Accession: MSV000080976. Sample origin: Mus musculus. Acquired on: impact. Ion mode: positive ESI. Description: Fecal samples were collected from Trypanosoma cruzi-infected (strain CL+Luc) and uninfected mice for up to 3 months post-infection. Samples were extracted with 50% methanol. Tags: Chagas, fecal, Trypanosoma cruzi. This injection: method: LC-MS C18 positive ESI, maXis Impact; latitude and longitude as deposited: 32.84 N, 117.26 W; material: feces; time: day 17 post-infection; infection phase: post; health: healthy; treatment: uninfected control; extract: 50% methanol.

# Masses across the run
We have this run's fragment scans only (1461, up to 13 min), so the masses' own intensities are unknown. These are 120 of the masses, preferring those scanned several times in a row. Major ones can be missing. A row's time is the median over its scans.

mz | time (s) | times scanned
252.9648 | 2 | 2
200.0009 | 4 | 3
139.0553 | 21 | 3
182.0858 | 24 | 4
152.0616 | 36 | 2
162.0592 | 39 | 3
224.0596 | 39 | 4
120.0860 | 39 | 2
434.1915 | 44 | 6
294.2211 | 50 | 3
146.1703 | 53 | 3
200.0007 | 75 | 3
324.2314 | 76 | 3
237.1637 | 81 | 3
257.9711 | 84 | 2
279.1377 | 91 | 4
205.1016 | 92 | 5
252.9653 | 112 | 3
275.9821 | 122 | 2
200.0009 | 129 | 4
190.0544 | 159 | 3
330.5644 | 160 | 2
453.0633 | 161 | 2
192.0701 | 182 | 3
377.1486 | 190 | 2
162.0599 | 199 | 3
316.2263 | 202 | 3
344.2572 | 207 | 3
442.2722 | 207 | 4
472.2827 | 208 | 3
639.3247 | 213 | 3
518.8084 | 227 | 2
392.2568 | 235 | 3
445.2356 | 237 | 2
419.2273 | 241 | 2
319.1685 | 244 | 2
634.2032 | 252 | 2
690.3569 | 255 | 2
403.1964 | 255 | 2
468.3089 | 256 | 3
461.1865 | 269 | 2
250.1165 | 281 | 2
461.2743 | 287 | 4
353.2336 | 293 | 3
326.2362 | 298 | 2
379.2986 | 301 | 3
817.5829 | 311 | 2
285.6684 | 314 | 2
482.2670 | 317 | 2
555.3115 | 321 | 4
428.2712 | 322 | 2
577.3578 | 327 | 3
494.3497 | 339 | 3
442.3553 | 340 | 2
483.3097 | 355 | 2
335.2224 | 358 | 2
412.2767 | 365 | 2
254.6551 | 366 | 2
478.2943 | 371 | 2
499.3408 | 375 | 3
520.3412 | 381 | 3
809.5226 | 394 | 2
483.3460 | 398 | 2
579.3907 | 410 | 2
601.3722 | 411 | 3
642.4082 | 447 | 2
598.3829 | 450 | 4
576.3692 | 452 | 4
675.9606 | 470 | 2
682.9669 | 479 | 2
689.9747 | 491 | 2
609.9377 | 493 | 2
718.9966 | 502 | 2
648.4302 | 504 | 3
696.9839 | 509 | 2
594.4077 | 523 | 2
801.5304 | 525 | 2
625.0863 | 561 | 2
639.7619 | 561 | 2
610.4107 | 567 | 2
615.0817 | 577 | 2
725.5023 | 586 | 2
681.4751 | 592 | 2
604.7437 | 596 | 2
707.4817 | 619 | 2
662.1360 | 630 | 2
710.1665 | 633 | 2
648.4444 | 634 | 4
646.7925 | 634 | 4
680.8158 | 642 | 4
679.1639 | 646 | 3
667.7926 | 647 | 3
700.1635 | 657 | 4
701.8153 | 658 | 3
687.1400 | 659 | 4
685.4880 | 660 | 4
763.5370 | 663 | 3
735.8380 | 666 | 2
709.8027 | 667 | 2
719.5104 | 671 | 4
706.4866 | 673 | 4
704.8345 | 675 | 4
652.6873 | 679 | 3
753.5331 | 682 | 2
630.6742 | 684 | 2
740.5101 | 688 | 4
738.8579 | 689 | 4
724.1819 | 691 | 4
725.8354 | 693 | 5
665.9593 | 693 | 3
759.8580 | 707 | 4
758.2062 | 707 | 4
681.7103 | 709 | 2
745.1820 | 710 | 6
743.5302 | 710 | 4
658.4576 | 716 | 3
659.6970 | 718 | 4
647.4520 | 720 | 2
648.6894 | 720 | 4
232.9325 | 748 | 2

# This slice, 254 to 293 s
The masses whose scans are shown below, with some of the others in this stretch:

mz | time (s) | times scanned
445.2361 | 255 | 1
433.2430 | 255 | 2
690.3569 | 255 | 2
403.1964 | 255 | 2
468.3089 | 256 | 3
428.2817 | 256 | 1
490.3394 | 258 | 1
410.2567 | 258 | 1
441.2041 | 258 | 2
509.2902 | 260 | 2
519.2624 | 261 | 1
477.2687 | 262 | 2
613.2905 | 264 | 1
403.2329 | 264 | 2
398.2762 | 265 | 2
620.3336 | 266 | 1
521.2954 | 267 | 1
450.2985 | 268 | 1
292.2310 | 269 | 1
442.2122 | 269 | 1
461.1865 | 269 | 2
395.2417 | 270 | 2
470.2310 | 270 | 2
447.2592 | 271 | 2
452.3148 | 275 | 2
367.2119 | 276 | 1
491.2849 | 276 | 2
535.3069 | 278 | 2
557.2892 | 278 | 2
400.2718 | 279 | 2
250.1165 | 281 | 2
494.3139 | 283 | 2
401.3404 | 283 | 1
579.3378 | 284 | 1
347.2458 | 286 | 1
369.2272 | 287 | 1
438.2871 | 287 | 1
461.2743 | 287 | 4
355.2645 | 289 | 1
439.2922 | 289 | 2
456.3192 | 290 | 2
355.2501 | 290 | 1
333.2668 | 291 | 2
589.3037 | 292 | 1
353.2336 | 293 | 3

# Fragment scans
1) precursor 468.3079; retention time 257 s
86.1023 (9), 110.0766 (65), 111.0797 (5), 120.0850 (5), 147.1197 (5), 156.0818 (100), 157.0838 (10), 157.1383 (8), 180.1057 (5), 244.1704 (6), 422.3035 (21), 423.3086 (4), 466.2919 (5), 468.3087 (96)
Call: Likely formula C24H41N3O6 ([M+H]+, ion C24H42N3O6+). This scan alone may not settle the call. Confidence 0.72.
Peak assignments:
468.3087 C24H42N3O6+ precursor
422.3035 C23H40N3O4+ (loss of CH2O2)
244.1704 C16H22NO+
156.0818 C11H10N+

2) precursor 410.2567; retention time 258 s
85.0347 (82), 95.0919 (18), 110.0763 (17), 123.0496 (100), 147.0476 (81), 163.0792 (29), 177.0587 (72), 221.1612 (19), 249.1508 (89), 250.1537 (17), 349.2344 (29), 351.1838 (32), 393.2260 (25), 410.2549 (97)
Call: Best ion formula, uncertain: C22H36NO6+.

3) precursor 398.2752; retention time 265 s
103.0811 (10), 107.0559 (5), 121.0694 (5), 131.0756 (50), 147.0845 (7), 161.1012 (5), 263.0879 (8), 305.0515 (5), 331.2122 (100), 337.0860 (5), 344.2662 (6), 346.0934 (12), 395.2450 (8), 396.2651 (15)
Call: Likely formula C18H36O8 ([M+NH4]+, ion C18H40NO8+). Another ion of the same compound would help confirm this. Confidence 0.78.
Peak assignments:
331.2122 C17H31O6+

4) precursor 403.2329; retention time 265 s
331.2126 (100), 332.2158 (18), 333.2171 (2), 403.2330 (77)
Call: Comes out with scan 3, and together they fit one molecule, C18H36O8, as [M+NH4]+ there and [M+Na]+ here. The ion is then C18H36NaO8+.

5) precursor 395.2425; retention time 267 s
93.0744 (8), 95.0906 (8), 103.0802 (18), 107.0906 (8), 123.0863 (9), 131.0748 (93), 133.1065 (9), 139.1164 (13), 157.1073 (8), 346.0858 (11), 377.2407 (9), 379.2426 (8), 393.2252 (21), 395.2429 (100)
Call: Best ion formula, uncertain: C20H36NaO6+. This scan alone may not settle the call. Some main peaks are unassigned, so the spectrum may be mixed.

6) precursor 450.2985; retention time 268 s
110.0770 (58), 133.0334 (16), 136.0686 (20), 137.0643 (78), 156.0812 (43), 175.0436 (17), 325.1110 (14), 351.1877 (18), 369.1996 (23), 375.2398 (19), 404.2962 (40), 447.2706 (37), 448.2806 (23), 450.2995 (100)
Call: Best ion formula, uncertain: C24H40N3O5+. This scan alone may not settle the call.

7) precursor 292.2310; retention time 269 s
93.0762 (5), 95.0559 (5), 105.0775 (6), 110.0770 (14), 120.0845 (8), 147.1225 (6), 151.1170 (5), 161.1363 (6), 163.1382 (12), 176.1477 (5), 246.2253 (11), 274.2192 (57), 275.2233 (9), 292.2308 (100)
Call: Likely formula C18H29NO2 ([M+H]+, ion C18H30NO2+). This scan alone may not settle the call. Confidence 0.79.
Peak assignments:
292.2308 C18H30NO2+ precursor
274.2192 C18H28NO+ (loss of H2O)
246.2253 C17H28N+ (loss of CH2O2)

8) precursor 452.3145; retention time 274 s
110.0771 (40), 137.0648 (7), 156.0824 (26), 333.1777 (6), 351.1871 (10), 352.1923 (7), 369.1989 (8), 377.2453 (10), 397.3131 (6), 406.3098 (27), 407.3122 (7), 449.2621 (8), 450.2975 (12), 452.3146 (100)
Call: Ion formula C24H42N3O5+; adduct and structure open. This scan alone may not settle the call.

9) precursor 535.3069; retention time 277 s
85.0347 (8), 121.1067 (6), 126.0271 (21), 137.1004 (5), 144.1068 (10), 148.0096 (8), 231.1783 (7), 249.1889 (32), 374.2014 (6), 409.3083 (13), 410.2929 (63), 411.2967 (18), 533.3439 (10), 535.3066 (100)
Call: Best ion formula, uncertain: C25H47N2O8S+. Confidence 0.64.
Chance of each structure for C25H46N2O8S [M+H]+:
C[N+](C)(C)CC(CC(=O)[O-])OC(=O)CCCCCCCC=CCCCCCC(=O)NCCS(=O)(=O)O (in silico), p=0.22
none of these, p=0.78
Peak assignments:
535.3066 C25H47N2O8S+ precursor
374.2014 C18H32NO5S+
249.1889 C13H29O2S+
231.1783 C13H27OS+

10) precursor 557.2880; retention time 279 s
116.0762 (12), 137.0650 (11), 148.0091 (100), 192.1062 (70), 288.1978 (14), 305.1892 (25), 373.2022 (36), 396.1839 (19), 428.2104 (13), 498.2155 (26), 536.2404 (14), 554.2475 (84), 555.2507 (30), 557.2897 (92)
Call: Best ion formula, uncertain: C25H46N2NaO8S+. Another ion of the same compound would help confirm this. Confidence 0.72.
Peak assignments:
557.2897 C25H46N2NaO8S+ precursor
498.2155 C22H37NNaO8S+ (loss of C3H9N)
396.1839 C18H31NNaO5S+
192.1062 C8H18NO2S+
137.0650 C5H13O2S+

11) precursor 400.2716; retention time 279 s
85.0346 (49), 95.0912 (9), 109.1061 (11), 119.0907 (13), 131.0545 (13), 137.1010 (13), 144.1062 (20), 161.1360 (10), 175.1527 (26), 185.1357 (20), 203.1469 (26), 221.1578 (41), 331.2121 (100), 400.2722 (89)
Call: Ion formula C21H38NO6+; adduct and structure open.

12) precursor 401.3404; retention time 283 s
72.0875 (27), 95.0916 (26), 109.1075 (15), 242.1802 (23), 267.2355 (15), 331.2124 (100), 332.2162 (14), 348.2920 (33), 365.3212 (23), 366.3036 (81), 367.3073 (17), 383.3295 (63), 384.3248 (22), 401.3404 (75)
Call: Likely formula C22H44N2O4 ([M+H]+, ion C22H45N2O4+).

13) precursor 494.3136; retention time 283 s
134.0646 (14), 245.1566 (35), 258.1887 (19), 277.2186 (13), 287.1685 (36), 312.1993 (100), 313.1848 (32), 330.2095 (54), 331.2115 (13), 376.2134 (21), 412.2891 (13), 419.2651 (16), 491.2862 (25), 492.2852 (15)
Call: Best ion formula, uncertain: C27H44NO7+. The call may need more than this one scan.

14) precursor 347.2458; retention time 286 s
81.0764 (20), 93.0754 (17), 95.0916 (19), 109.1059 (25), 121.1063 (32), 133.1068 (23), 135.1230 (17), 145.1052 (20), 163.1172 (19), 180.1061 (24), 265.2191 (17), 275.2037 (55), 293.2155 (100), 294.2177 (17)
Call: Likely formula C18H34O6 ([M+H]+, ion C18H35O6+).

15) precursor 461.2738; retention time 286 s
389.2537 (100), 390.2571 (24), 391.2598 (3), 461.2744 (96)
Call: Likely formula C21H42O9 ([M+Na]+, ion C21H42NaO9+). Confidence 0.78.
Chance of each structure for C21H42O9 [M+Na]+:
CC(O)COC(C)COC(C)COC(C)COC(C)COC(C)COCCC(=O)O, p=0.24
CC(O)COC(C)COC(C)COC(C)COC(C)COC(C)COC(C)C(=O)O (in silico), p=0.11
none of these, p=0.65

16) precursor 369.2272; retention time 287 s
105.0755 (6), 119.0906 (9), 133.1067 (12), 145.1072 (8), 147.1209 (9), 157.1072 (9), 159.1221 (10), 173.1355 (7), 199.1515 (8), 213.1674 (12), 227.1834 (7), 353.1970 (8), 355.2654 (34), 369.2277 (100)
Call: Elutes with scan 14, and together they fit one molecule, C18H34O6, as [M+H]+ there and [M+Na]+ here. That would make the ion C18H34NaO6+.

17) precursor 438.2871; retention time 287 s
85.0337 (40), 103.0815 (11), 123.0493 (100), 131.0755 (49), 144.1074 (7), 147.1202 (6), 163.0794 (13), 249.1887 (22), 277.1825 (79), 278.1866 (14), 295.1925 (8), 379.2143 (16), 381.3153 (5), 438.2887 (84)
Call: Best ion formula, uncertain: C24H40NO6+. This scan alone may not settle the call.

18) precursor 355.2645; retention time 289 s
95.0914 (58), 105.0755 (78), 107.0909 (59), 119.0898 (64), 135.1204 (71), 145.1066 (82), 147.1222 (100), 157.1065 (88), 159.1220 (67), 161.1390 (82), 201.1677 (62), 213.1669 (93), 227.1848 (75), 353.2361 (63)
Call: Best ion formula, uncertain: C24H35O2+.

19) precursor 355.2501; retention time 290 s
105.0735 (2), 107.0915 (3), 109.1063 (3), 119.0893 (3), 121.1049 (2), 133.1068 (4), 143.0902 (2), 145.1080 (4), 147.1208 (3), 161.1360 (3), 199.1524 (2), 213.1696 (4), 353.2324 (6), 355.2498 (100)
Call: Ion formula C18H36NaO5+; adduct and structure open. Another ion of the same compound would help confirm this.

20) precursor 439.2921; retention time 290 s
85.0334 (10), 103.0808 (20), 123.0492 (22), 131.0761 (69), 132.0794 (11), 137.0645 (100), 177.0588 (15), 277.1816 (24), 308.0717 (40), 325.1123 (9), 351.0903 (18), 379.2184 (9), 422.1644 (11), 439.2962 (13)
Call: Elutes with scan 15, and together they fit one molecule, C21H42O9, as [M+Na]+ there and [M+H]+ here. So this ion is probably C21H43O9+.

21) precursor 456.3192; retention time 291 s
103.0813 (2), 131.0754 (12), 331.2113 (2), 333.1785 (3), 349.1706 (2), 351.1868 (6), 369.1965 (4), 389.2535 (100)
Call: Elutes with scan 15, and the two masses fit one molecule, C21H42O9, as [M+Na]+ there and [M+NH4]+ here. The ion is then C21H46NO9+.

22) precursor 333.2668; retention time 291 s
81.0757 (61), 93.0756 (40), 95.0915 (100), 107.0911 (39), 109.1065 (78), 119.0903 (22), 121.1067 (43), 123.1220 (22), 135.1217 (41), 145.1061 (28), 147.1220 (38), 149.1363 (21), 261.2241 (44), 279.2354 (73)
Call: Likely formula C18H36O5 ([M+H]+, ion C18H37O5+). Some main peaks are unassigned, so the spectrum may be mixed.

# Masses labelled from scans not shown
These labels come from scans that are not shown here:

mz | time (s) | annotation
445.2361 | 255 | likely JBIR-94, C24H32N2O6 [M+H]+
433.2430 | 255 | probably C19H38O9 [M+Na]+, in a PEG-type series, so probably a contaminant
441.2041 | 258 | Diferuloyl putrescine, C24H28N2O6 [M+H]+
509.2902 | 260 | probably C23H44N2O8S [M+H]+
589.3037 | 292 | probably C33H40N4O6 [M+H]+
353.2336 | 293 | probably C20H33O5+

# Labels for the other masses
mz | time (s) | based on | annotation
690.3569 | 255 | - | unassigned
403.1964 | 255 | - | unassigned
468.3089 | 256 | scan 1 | probably C24H41N3O6 [M+H]+
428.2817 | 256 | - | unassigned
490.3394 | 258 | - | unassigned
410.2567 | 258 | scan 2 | tentatively C22H36NO6+
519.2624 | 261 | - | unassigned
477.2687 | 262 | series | probably an ethoxylated polymer, in a series 44.026 Da apart in neutral mass
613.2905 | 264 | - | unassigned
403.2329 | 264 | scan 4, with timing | probably [M+Na]+ of the molecule that gives 398.2762 (C18H36O8)
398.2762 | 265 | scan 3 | probably C18H36O8 [M+NH4]+
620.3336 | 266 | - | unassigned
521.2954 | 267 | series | probably an ethoxylated polymer, in a series 44.026 Da apart in neutral mass
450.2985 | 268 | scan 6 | tentatively C24H40N3O5+
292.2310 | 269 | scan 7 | probably C18H29NO2 [M+H]+
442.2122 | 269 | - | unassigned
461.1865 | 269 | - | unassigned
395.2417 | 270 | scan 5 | tentatively C20H36NaO6+ (the spectrum may be mixed)
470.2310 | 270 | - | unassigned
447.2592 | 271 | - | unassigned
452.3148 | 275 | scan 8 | probably C24H42N3O5+
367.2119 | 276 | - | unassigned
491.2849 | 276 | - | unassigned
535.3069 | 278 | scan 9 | tentatively C25H47N2O8S+
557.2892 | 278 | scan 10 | tentatively C25H46N2NaO8S+
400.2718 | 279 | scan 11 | probably C21H38NO6+
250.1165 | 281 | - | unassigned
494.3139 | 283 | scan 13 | tentatively C27H44NO7+
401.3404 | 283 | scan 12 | probably C22H44N2O4 [M+H]+
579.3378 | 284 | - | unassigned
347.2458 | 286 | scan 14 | probably C18H34O6 [M+H]+
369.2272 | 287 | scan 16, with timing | probably [M+Na]+ of the molecule that gives 347.2458 (C18H34O6)
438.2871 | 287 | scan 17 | tentatively C24H40NO6+
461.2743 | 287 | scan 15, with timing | probably [M+Na]+ of the molecule that gives 456.3192 (C21H42O9)
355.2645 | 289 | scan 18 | tentatively C24H35O2+
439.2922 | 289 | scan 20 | tentatively C21H43O9+ (the spectrum may be mixed)
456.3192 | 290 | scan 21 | probably C21H42O9 [M+NH4]+
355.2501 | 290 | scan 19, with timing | probably [M+Na]+ of the molecule that gives 333.2668 (C18H36O5)
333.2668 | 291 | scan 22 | probably C18H36O5 [M+H]+ (the spectrum may be mixed)

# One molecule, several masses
- At 265 s, 2 masses probably come from one molecule, C18H36O8: 398.2762 [M+NH4]+ and 403.2329 [M+Na]+.
- At 286 s, 2 masses probably come from one molecule, C18H34O6: 347.2458 [M+H]+ and 369.2272 [M+Na]+.
- At 290 s, 2 masses probably come from one molecule, C21H42O9: 456.3192 [M+NH4]+ and 461.2743 [M+Na]+.
- At 291 s, 2 masses probably come from one molecule, C18H36O5: 333.2668 [M+H]+ and 355.2501 [M+Na]+.